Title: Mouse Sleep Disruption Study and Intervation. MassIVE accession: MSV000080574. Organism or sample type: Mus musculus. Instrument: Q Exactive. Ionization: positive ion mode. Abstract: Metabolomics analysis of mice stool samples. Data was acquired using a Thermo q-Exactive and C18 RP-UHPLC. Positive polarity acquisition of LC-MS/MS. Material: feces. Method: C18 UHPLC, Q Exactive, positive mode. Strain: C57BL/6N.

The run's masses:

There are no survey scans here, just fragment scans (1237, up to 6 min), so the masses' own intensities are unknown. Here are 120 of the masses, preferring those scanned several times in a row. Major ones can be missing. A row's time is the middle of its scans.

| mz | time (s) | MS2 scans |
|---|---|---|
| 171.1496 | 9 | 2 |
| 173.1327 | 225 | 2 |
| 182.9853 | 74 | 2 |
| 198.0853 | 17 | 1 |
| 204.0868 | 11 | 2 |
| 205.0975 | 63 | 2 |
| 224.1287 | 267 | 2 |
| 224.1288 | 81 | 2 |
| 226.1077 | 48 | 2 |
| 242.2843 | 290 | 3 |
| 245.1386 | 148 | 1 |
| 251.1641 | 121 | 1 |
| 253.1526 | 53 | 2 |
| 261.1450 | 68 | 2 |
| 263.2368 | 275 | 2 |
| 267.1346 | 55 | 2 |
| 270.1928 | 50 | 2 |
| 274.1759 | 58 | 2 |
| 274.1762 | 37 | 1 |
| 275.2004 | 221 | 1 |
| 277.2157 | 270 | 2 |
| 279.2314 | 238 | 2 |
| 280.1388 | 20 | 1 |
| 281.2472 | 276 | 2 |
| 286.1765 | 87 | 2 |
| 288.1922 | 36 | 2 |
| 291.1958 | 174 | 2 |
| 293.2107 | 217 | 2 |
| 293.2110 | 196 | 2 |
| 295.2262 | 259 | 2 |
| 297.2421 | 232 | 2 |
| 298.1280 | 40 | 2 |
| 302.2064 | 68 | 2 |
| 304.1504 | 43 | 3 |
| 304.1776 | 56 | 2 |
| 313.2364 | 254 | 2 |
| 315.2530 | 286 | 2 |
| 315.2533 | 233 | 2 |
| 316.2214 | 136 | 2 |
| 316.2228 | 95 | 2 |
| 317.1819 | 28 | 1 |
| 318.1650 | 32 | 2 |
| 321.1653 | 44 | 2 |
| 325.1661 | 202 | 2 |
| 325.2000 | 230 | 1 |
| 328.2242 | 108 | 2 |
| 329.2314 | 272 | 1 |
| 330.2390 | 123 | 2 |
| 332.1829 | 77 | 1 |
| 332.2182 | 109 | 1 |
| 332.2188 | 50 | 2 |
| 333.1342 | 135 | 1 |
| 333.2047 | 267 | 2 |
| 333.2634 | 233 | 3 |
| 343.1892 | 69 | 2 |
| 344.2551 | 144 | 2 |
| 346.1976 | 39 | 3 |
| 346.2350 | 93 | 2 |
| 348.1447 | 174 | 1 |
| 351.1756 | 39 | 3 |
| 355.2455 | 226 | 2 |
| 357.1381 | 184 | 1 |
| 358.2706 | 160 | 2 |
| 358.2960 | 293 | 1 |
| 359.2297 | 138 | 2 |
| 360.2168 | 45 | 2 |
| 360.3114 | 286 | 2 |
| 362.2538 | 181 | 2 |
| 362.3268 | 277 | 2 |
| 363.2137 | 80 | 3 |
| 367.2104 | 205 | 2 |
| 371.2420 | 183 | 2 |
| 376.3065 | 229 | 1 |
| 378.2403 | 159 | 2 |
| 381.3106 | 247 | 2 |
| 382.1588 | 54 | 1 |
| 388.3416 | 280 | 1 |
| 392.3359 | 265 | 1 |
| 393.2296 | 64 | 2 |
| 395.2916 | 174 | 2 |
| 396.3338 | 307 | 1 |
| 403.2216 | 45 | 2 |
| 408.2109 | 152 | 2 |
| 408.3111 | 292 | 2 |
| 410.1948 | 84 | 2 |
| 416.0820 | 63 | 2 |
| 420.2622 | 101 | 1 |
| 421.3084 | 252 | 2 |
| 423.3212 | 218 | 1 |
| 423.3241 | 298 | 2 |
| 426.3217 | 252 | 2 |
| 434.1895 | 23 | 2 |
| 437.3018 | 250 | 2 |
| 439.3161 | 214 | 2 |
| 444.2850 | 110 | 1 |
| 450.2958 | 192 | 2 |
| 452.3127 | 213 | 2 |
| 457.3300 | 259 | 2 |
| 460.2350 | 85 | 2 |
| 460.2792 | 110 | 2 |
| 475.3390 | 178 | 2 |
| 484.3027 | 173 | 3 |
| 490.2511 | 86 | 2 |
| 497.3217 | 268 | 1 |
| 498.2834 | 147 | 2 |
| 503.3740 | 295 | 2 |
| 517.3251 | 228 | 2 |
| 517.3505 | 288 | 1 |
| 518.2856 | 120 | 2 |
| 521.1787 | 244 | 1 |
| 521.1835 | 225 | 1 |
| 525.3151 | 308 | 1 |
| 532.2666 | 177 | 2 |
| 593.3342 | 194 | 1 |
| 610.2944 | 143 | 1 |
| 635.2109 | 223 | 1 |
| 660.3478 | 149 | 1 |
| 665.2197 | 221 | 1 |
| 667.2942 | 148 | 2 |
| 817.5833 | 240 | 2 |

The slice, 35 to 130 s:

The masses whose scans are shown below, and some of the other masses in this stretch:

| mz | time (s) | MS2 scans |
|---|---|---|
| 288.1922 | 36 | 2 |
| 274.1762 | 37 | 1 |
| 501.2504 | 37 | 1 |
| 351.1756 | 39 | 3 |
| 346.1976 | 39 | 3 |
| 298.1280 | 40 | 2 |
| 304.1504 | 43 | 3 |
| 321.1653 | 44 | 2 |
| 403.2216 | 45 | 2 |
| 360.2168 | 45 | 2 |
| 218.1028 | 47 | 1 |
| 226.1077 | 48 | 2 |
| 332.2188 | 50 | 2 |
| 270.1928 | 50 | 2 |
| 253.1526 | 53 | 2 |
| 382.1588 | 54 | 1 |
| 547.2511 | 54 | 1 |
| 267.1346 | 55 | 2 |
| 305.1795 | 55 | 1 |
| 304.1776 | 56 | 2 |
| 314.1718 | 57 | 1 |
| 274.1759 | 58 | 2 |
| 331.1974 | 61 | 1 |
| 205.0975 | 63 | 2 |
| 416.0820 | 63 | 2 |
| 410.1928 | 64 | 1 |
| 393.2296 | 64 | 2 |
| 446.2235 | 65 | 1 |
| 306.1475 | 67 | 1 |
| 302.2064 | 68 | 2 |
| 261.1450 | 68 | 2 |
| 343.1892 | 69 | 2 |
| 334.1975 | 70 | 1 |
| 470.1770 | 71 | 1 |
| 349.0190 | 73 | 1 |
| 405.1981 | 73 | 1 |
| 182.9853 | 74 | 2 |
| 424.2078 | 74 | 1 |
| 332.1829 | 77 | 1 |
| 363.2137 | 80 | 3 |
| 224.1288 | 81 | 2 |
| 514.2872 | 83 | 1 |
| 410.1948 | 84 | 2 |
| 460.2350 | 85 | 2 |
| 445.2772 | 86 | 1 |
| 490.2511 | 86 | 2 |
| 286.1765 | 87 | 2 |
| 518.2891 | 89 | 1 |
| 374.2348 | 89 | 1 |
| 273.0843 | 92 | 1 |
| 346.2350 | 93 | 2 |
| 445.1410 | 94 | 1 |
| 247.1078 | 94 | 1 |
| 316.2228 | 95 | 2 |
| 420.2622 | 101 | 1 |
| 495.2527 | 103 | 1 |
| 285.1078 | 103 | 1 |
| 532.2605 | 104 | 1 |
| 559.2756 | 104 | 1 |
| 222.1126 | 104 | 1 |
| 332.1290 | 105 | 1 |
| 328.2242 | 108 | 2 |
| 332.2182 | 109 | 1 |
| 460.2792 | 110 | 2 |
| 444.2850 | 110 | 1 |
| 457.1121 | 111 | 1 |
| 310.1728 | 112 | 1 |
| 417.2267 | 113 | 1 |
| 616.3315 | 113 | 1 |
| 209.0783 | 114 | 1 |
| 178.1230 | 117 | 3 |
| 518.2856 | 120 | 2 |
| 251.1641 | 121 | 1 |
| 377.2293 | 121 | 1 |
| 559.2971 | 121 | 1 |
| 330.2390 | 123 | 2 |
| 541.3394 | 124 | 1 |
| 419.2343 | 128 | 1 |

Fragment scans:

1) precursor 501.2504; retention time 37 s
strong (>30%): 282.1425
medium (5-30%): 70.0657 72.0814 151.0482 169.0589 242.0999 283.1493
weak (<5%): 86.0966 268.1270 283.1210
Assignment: Small ions: 72.0814 C4H10N+, 70.0657 C4H8N+.

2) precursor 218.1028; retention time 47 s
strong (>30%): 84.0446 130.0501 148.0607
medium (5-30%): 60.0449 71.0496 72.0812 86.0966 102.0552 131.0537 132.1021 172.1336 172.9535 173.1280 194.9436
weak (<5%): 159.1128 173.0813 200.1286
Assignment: Ion C9H16NO5+, likely [M+H]+ of C9H15NO5; structure open. Confidence 0.95. Class: Carboxylic acids and derivatives.
Annotated peaks:
60.0449 C2H6NO+
71.0496 C4H7O+
72.0812 C4H10N+
84.0446 C4H6NO+
86.0966 C5H12N+
102.0552 C4H8NO2+
130.0501 C5H8NO3+ (C4H8O2 lost)
132.1021 C6H14NO2+ (C3H2O3 lost)
148.0607 C5H10NO4+ (C4H6O lost)
173.0813 C8H13O4+ (CH3NO lost)
Candidates for C9H15NO5 [M+H]+, with the chance of each:
2-(butanoylamino)pentanedioic acid, CCCC(=O)NC(CCC(=O)O)C(=O)O, p=0.42
other, p=0.58

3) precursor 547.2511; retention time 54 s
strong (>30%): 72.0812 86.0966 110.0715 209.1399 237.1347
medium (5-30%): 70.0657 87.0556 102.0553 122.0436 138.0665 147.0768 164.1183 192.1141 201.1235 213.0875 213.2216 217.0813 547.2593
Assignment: Composition C25H35N6O8+; not identified further. Confidence 0.99. Class: Polypeptides.
Annotated peaks:
70.0657 C4H8N+
72.0812 C4H10N+
86.0966 C5H12N+
87.0556 C3H7N2O+
102.0553 C4H8NO2+
110.0715 C5H8N3+
138.0665 C6H8N3O+
147.0768 C5H11N2O3+
164.1183 C9H14N3+
192.1141 C10H14N3O+
201.1235 C9H17N2O3+
213.2216 C14H29O+
217.0813 C8H13N2O5+

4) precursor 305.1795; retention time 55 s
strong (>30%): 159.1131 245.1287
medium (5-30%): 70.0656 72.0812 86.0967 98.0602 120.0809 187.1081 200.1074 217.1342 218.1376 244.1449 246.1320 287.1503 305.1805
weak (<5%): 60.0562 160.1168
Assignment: Small ions: 120.0809 C8H10N+, 86.0967 C5H12N+, 72.0812 C4H10N+, 70.0656 C4H8N+.

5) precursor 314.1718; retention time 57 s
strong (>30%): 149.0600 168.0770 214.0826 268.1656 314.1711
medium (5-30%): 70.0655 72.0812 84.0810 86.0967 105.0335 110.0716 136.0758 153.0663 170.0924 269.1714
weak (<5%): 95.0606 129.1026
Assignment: Tentative composition C14H24N3O5+. Another ion of the same compound would help confirm this. Confidence 0.67.
Annotated peaks:
70.0655 C4H8N+
72.0812 C4H10N+
84.0810 C5H10N+
86.0967 C5H12N+
95.0606 C5H7N2+
105.0335 C7H5O+
110.0716 C5H8N3+
129.1026 C6H13N2O+
136.0758 C8H10NO+
149.0600 C9H9O2+
153.0663 C7H9N2O2+
168.0770 C7H10N3O2+
170.0924 C7H12N3O2+
214.0826 C8H12N3O4+
268.1656 C13H22N3O3+ (CH2O2 lost)
314.1711 C14H24N3O5+ (precursor)

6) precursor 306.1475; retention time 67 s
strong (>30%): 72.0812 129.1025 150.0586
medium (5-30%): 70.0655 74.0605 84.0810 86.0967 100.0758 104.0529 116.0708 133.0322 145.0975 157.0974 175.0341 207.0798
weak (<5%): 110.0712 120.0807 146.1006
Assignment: Ion C12H24N3O4S+, likely [M+H]+ of C12H23N3O4S; structure open. Confidence 0.99. Class: Carboxylic acids and derivatives.
Annotated peaks:
70.0655 C4H8N+
72.0812 C4H10N+
74.0605 C3H8NO+
84.0810 C5H10N+
86.0967 C5H12N+
100.0758 C5H10NO+
104.0529 C4H10NS+
110.0712 C5H8N3+
116.0708 C5H10NO2+
120.0807 C8H10N+
129.1025 C6H13N2O+
133.0322 C5H9O2S+
145.0975 C6H13N2O2+
150.0586 C5H12NO2S+
157.0974 C7H13N2O2+
207.0798 C7H15N2O3S+ (C5H9NO lost)

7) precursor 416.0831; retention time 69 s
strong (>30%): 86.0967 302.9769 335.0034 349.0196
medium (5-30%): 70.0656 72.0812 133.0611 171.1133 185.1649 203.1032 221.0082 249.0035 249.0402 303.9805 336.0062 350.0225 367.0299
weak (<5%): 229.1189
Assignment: Small ions: 86.0967 C5H12N+, 72.0812 C4H10N+, 70.0656 C4H8N+. Often a marker: 86.0967 (leucine or isoleucine immonium); isomers are possible.

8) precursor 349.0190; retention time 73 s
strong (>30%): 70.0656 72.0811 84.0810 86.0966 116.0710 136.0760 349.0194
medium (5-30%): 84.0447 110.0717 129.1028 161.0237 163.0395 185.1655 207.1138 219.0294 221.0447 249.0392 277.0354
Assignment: Small ions: 129.1028 C6H13N2O+, 116.0710 C5H10NO2+, 86.0966 C5H12N+, 84.0810 C5H10N+, 84.0447 C4H6NO+, 72.0811 C4H10N+, 70.0656 C4H8N+. Often a marker: 86.0966 (leucine or isoleucine immonium), 84.0810 (lysine or pipecolate immonium), 70.0656 (proline immonium); isomers are possible.

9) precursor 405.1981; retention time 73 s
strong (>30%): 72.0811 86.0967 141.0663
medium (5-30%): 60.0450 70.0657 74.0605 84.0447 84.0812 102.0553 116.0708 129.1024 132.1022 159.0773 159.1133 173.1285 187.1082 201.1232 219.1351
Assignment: Ion C16H29N4O8+, likely [M+H]+ of C16H28N4O8; structure open. Confidence 0.92. Class: Polypeptides. This scan alone may not settle the call.
Annotated peaks:
60.0450 C2H6NO+
70.0657 C4H8N+
72.0811 C4H10N+
74.0605 C3H8NO+
84.0447 C4H6NO+
84.0812 C5H10N+
86.0967 C5H12N+
102.0553 C4H8NO2+
116.0708 C5H10NO2+
129.1024 C6H13N2O+
132.1022 C6H14NO2+
141.0663 C6H9N2O2+
159.0773 C6H11N2O3+
159.1133 C7H15N2O2+
173.1285 C8H17N2O2+
187.1082 C8H15N2O3+
201.1232 C9H17N2O3+
219.1351 C9H19N2O4+

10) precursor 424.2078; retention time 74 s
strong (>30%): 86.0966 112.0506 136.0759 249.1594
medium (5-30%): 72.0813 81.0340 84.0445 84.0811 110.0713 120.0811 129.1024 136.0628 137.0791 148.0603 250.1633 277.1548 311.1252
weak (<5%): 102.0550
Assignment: Ion C20H30N3O7+, likely [M+H]+ of C20H29N3O7; structure open. Confidence 0.97. Class: Polypeptides.
Annotated peaks:
72.0813 C4H10N+
81.0340 C5H5O+
84.0445 C4H6NO+
84.0811 C5H10N+
86.0966 C5H12N+
102.0550 C4H8NO2+
110.0713 C5H8N3+
112.0506 C4H6N3O+
120.0811 C8H10N+
129.1024 C6H13N2O+
136.0628 C7H8N2O+•
136.0759 C8H10NO+
148.0603 C5H10NO4+
249.1594 C14H21N2O2+
277.1548 C15H21N2O3+
311.1252 C14H19N2O6+
Candidates for C20H29N3O7 [M+H]+, with the chance of each:
Ile-Tyr-Glu, CCC(C)C(N)C(=O)NC(Cc1ccc(O)cc1)C(=O)NC(CCC(=O)O)C(=O)O, p=0.43
Leu-Tyr-Glu, CC(C)CC(N)C(=O)NC(Cc1ccc(O)cc1)C(=O)NC(CCC(=O)O)C(=O)O, p=0.07
other, p=0.50

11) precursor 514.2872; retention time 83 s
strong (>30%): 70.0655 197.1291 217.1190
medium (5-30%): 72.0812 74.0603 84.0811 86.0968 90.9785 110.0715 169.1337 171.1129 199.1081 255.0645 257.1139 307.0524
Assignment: Ion C23H40N5O8+, likely [M+H]+ of C23H39N5O8; structure open. Confidence 0.99. Class: Peptidomimetics.
Annotated peaks:
70.0655 C4H8N+
72.0812 C4H10N+
74.0603 C3H8NO+
84.0811 C5H10N+
86.0968 C5H12N+
110.0715 C5H8N3+
169.1337 C9H17N2O+
171.1129 C8H15N2O2+
197.1291 C10H17N2O2+
199.1081 C9H15N2O3+
217.1190 C9H17N2O4+
257.1139 C11H17N2O5+
Candidates for C23H39N5O8 [M+H]+, with the chance of each:
CC(C)C(N)C(=O)N1CCCC1C(=O)NC(C(=O)N1CCCC1C(=O)NC(C(=O)O)C(C)O)C(C)O (in silico), p=0.19
other, p=0.81

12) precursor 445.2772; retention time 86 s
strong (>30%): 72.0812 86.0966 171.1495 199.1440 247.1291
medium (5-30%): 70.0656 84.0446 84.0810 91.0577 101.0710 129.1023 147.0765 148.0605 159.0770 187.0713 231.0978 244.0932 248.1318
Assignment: Small ions: 147.0765 C5H11N2O3+, 101.0710 C4H9N2O+, 86.0966 C5H12N+, 84.0810 C5H10N+, 84.0446 C4H6NO+, 72.0812 C4H10N+, 70.0656 C4H8N+. Often a marker: 86.0966 (leucine or isoleucine immonium), 70.0656 (proline immonium); isomers are possible. Tentative formulas, best first: C19H37N6O6+, score 0.11.

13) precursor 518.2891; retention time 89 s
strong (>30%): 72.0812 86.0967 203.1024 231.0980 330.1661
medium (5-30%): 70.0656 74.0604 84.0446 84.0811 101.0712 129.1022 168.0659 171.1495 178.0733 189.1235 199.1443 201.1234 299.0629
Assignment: Small ions: 101.0712 C4H9N2O+, 86.0967 C5H12N+, 84.0811 C5H10N+, 84.0446 C4H6NO+, 74.0604 C3H8NO+, 72.0812 C4H10N+, 70.0656 C4H8N+. Often a marker: 86.0967 (leucine or isoleucine immonium), 70.0656 (proline immonium); isomers are possible.

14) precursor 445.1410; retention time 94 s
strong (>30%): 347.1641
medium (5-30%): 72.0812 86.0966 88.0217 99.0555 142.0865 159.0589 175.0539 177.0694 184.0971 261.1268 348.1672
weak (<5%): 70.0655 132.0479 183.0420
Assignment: Ion C15H30N2O9PS+, likely [M+H]+ of C15H29N2O9PS; structure open. Confidence 0.93. Class: Carboxylic acids and derivatives.
Annotated peaks:
70.0655 C4H8N+
72.0812 C4H10N+
86.0966 C5H12N+
88.0217 C3H6NS+
99.0555 C4H7N2O+
132.0479 C5H10NOS+
142.0865 C7H12NO2+
159.0589 C6H11N2OS+
183.0420 C5H12O5P+
184.0971 C9H14NO3+
347.1641 C15H27N2O5S+ (H3PO4 lost)

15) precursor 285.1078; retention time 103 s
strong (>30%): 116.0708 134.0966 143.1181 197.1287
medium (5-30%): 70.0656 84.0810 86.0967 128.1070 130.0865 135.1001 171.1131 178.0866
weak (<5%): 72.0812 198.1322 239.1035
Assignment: Level 4: C12H16N2O6 | [M+H]+.
Annotated peaks:
70.0656 C4H8N+
72.0812 C4H10N+
84.0810 C5H10N+
86.0967 C5H12N+
116.0708 C5H10NO2+
128.1070 C7H14NO+
130.0865 C6H12NO2+
134.0966 C9H12N+
171.1131 C8H15N2O2+
178.0866 C10H12NO2+
197.1287 C10H17N2O2+ (C2O4 lost)
239.1035 C11H15N2O4+ (CH2O2 lost)

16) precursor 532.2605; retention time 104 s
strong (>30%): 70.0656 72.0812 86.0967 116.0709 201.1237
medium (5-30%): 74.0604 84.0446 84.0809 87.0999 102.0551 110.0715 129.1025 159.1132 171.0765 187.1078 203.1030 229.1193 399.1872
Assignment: Ion C22H38N5O10+, likely [M+H]+ of C22H37N5O10; structure open. Confidence 0.96.
Annotated peaks:
70.0656 C4H8N+
72.0812 C4H10N+
74.0604 C3H8NO+
84.0446 C4H6NO+
84.0809 C5H10N+
86.0967 C5H12N+
102.0551 C4H8NO2+
110.0715 C5H8N3+
116.0709 C5H10NO2+
129.1025 C6H13N2O+
159.1132 C7H15N2O2+
171.0765 C7H11N2O3+
187.1078 C8H15N2O3+
201.1237 C9H17N2O3+
203.1030 C8H15N2O4+
229.1193 C10H17N2O4+
399.1872 C17H27N4O7+

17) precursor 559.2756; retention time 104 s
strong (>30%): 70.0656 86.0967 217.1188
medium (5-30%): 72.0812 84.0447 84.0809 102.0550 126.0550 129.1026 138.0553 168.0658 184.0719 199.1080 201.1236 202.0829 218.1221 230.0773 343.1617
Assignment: Ion C23H39N6O10+, likely [M+H]+ of C23H38N6O10; structure open. Confidence 0.98. Class: Polypeptides.
Annotated peaks:
70.0656 C4H8N+
72.0812 C4H10N+
84.0447 C4H6NO+
84.0809 C5H10N+
86.0967 C5H12N+
102.0550 C4H8NO2+
126.0550 C6H8NO2+
129.1026 C6H13N2O+
138.0553 C7H8NO2+
168.0658 C8H10NO3+
184.0719 C7H10N3O3+
199.1080 C9H15N2O3+
201.1236 C9H17N2O3+
202.0829 C7H12N3O4+
230.0773 C8H12N3O5+

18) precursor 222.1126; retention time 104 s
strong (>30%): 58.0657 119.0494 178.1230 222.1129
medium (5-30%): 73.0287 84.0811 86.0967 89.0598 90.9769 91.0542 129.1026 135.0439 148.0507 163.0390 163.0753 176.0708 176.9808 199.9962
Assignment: Tentative composition C12H16NO3+. Confidence 0.90.
Annotated peaks:
58.0657 C3H8N+
73.0287 C3H5O2+
84.0811 C5H10N+
86.0967 C5H12N+
91.0542 C7H7+
119.0494 C8H7O+
135.0439 C8H7O2+ (C4H9NO lost)
163.0390 C9H7O3+ (C3H9N lost)
163.0753 C10H11O2+ (C2H5NO lost)
176.0708 C10H10NO2+ (C2H6O lost)
178.1230 C11H16NO+ (CO2 lost)
222.1129 C12H16NO3+ (precursor)

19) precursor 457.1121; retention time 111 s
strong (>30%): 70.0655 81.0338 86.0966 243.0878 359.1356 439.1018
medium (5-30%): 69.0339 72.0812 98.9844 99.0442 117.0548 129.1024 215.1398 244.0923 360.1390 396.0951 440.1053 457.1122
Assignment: Tentative: flavin mononucleotide (C17H21N4O9P, [M+H]+), Cc1cc2nc3c(=O)[nH]c(=O)nc-3n(CC(O)C(O)C(O)COP(=O)(O)O)c2cc1C, or a close isomer. Class: Flavin nucleotides.
Annotated peaks:
69.0339 C4H5O+
70.0655 C4H8N+
72.0812 C4H10N+
81.0338 C5H5O+
98.9844 H4O4P+
99.0442 C5H7O2+
117.0548 C5H9O3+
359.1356 C17H19N4O5+ (H3PO4 lost)
396.0951 C16H19N3O7P+ (CH3NO2 lost)
439.1018 C17H20N4O8P+ (H2O lost)
457.1122 C17H22N4O9P+ (precursor)

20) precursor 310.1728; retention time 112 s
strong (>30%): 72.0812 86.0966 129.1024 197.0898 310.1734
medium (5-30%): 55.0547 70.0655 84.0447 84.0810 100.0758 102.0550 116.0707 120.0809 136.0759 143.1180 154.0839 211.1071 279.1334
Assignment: Ion C13H25N3NaO4+, likely [M+Na]+ of C13H25N3O4; structure open. Confidence 0.90.
Annotated peaks:
55.0547 C4H7+
70.0655 C4H8N+
72.0812 C4H10N+
84.0447 C4H6NO+
84.0810 C5H10N+
86.0966 C5H12N+
100.0758 C5H10NO+
102.0550 C4H8NO2+
116.0707 C5H10NO2+
120.0809 C8H10N+
129.1024 C6H13N2O+
136.0759 C8H10NO+
143.1180 C7H15N2O+
154.0839 C6H13NNaO2+
197.0898 C7H14N2NaO3+
211.1071 C10H15N2O3+
279.1334 C12H20N2NaO4+ (CH5N lost)
310.1734 C13H25N3NaO4+ (precursor)

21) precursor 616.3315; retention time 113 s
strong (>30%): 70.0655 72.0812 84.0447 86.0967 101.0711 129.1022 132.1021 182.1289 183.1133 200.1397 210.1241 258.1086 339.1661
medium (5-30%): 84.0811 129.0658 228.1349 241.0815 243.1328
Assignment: Ion C26H46N7O10+, likely [M+H]+ of C26H45N7O10; structure open. Confidence 0.97. Class: Carboxylic acids and derivatives.
Annotated peaks:
70.0655 C4H8N+
72.0812 C4H10N+
84.0447 C4H6NO+
84.0811 C5H10N+
86.0967 C5H12N+
101.0711 C4H9N2O+
129.0658 C5H9N2O2+
129.1022 C6H13N2O+
132.1021 C6H14NO2+
182.1289 C9H16N3O+
183.1133 C9H15N2O2+
200.1397 C9H18N3O2+
210.1241 C10H16N3O2+
228.1349 C10H18N3O3+
241.0815 C10H13N2O5+
243.1328 C9H17N5O3+•

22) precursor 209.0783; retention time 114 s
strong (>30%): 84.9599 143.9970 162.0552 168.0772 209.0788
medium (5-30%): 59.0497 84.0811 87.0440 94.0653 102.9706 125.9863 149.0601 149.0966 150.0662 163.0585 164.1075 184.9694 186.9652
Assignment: Tentative composition C9H14NaO4+. Another ion of the same compound would help confirm this. Some main peaks are unassigned, so the spectrum may be mixed.

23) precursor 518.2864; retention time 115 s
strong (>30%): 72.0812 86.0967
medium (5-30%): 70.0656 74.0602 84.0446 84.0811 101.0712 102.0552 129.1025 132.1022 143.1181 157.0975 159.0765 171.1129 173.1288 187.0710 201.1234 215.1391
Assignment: Small ions: 159.0765 C6H11N2O3+, 132.1022 C6H14NO2+, 102.0552 C4H8NO2+, 101.0712 C4H9N2O+, 86.0967 C5H12N+, 84.0811 C5H10N+, 84.0446 C4H6NO+, 74.0602 C3H8NO+, 72.0812 C4H10N+, 70.0656 C4H8N+. Often a marker: 86.0967 (leucine or isoleucine immonium), 84.0811 (lysine or pipecolate immonium), 84.0446 (glutamate or glutamine fragment); isomers are possible. Tentative formulas, best first: C27H40N3O7+, score 0.15.

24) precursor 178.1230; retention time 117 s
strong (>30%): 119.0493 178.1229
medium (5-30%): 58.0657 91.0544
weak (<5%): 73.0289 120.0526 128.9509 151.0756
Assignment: [M]+ of C11H16NO, probably trimethyl(phenacyl)azanium, C[N+](C)(C)CC(=O)c1ccccc1. This scan alone may not settle the call. Confidence 0.72.
Annotated peaks:
58.0657 C3H8N+ dimethyliminium
91.0544 C7H7+ (C4H9NO lost)
119.0493 C8H7O+ from *CC(=O)c1ccccc1
178.1229 C11H16NO+ (precursor)
Candidates for C11H16NO [M]+, with the chance of each:
trimethyl(phenacyl)azanium, C[N+](C)(C)CC(=O)c1ccccc1, p=0.72
other, p=0.28

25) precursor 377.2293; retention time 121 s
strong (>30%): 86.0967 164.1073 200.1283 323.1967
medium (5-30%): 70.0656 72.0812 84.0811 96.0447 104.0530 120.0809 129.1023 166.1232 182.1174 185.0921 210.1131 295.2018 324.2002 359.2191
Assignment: Ion C17H33N2O7+, likely [M+H]+ of C17H32N2O7; structure open. Confidence 0.89.
Annotated peaks:
70.0656 C4H8N+
72.0812 C4H10N+
84.0811 C5H10N+
86.0967 C5H12N+
96.0447 C5H6NO+
120.0809 C8H10N+
129.1023 C6H13N2O+
164.1073 C10H14NO+
166.1232 C10H16NO+
182.1174 C10H16NO2+
185.0921 C8H13N2O3+
200.1283 C10H18NO3+
295.2018 C16H27N2O3+
323.1967 C17H27N2O4+ (3 H2O lost)
359.2191 C17H31N2O6+ (H2O lost)

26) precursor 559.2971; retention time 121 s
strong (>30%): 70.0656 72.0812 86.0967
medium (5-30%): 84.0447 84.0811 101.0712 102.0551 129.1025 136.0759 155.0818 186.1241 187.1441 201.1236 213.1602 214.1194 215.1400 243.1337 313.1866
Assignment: Small ions: 102.0551 C4H8NO2+, 101.0712 C4H9N2O+, 86.0967 C5H12N+, 84.0811 C5H10N+, 84.0447 C4H6NO+, 72.0812 C4H10N+, 70.0656 C4H8N+. Often a marker: 86.0967 (leucine or isoleucine immonium), 84.0447 (glutamate or glutamine fragment), 70.0656 (proline immonium); isomers are possible.

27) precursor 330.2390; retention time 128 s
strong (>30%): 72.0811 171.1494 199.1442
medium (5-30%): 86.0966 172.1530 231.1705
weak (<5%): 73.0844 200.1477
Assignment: Ion C16H32N3O4+, likely [M+H]+ of C16H31N3O4; structure open. Confidence 0.99.
Annotated peaks:
72.0811 C4H10N+
86.0966 C5H12N+
171.1494 C9H19N2O+
199.1442 C10H19N2O2+
231.1705 C11H23N2O3+ (C5H9NO lost)
Candidates for C16H31N3O4 [M+H]+, with the chance of each:
Val-Val-Leu, CC(C)CC(NC(=O)C(NC(=O)C(N)C(C)C)C(C)C)C(=O)O, p=0.29
Val-Val-Ile, CCC(C)C(NC(=O)C(NC(=O)C(N)C(C)C)C(C)C)C(=O)O, p=0.18
other, p=0.53

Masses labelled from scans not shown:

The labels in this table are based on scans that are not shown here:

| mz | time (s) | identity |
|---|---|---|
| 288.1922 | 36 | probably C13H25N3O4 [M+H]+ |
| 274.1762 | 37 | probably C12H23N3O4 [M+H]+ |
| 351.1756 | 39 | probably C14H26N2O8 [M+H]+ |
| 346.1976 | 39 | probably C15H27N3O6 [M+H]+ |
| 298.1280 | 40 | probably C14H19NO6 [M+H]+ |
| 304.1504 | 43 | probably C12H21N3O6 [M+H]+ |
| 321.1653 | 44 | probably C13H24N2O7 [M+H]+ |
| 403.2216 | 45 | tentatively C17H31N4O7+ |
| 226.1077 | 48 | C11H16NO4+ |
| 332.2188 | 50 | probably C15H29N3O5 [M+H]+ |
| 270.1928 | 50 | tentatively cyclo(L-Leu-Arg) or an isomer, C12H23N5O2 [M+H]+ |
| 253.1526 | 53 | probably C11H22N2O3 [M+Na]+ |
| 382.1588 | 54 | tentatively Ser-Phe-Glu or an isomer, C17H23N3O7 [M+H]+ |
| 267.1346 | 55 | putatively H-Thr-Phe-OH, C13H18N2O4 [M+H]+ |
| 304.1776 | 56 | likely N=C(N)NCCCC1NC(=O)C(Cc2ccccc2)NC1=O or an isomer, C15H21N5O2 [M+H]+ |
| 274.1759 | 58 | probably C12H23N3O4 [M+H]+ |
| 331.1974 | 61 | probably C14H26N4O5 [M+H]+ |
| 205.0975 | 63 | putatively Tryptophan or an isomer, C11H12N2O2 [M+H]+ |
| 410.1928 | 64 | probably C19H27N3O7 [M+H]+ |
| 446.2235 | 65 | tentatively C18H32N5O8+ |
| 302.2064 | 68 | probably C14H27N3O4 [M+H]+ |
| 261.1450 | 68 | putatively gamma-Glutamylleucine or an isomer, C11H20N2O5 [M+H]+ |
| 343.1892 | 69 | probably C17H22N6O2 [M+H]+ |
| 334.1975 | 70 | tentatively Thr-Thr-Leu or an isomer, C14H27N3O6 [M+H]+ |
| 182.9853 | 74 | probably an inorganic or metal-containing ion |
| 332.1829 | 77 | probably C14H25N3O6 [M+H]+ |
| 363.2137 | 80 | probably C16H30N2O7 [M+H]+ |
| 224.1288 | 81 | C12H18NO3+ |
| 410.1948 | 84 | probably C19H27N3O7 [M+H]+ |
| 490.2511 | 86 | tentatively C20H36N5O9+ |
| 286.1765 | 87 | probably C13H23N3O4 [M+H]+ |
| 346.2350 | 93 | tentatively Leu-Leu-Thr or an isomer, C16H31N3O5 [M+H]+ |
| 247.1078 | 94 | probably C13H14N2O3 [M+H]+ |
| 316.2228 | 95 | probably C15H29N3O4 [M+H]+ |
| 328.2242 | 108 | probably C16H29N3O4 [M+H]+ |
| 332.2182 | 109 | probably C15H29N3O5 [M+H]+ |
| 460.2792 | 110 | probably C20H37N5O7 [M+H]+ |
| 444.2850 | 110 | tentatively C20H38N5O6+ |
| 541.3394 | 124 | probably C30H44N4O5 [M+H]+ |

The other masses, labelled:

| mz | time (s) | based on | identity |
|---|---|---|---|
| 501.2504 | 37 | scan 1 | unlabelled |
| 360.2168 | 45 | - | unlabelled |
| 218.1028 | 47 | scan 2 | probably C9H15NO5 [M+H]+ |
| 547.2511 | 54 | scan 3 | C25H35N6O8+ |
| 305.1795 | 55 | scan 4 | unlabelled |
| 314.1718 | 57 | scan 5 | tentatively C14H24N3O5+ |
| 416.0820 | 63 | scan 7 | unlabelled |
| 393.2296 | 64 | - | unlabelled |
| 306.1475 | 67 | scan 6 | probably C12H23N3O4S [M+H]+ |
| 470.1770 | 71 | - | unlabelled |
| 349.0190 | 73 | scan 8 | unlabelled |
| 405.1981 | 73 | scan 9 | probably C16H28N4O8 [M+H]+ |
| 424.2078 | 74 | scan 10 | probably C20H29N3O7 [M+H]+ |
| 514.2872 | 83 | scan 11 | probably C23H39N5O8 [M+H]+ |
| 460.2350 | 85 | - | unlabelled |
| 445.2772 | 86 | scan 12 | unlabelled |
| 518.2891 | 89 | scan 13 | unlabelled |
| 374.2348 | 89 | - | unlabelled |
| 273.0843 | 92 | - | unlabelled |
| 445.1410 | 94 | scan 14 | probably C15H29N2O9PS [M+H]+ |
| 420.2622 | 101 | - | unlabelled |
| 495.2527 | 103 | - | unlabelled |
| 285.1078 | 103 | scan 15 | probably C12H16N2O6 [M+H]+ |
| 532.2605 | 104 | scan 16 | probably C22H37N5O10 [M+H]+ |
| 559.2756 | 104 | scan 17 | probably C23H38N6O10 [M+H]+ |
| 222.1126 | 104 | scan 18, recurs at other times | tentatively C12H16NO3+ (perhaps background, or a peak's tail) |
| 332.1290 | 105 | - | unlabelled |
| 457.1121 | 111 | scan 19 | tentatively flavin mononucleotide or an isomer, C17H21N4O9P [M+H]+ |
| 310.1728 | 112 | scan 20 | probably C13H25N3O4 [M+Na]+ |
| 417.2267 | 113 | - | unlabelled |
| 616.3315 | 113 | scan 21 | probably C26H45N7O10 [M+H]+ |
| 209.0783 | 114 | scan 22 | tentatively C9H14NaO4+ (the spectrum may be mixed) |
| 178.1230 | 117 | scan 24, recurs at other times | likely trimethyl(phenacyl)azanium, C11H16NO [M]+ (perhaps background, or a peak's tail) |
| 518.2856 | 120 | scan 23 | unlabelled |
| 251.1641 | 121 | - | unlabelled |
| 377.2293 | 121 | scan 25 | probably C17H32N2O7 [M+H]+ |
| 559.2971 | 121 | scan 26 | unlabelled |
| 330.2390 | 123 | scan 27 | probably C16H31N3O4 [M+H]+ |
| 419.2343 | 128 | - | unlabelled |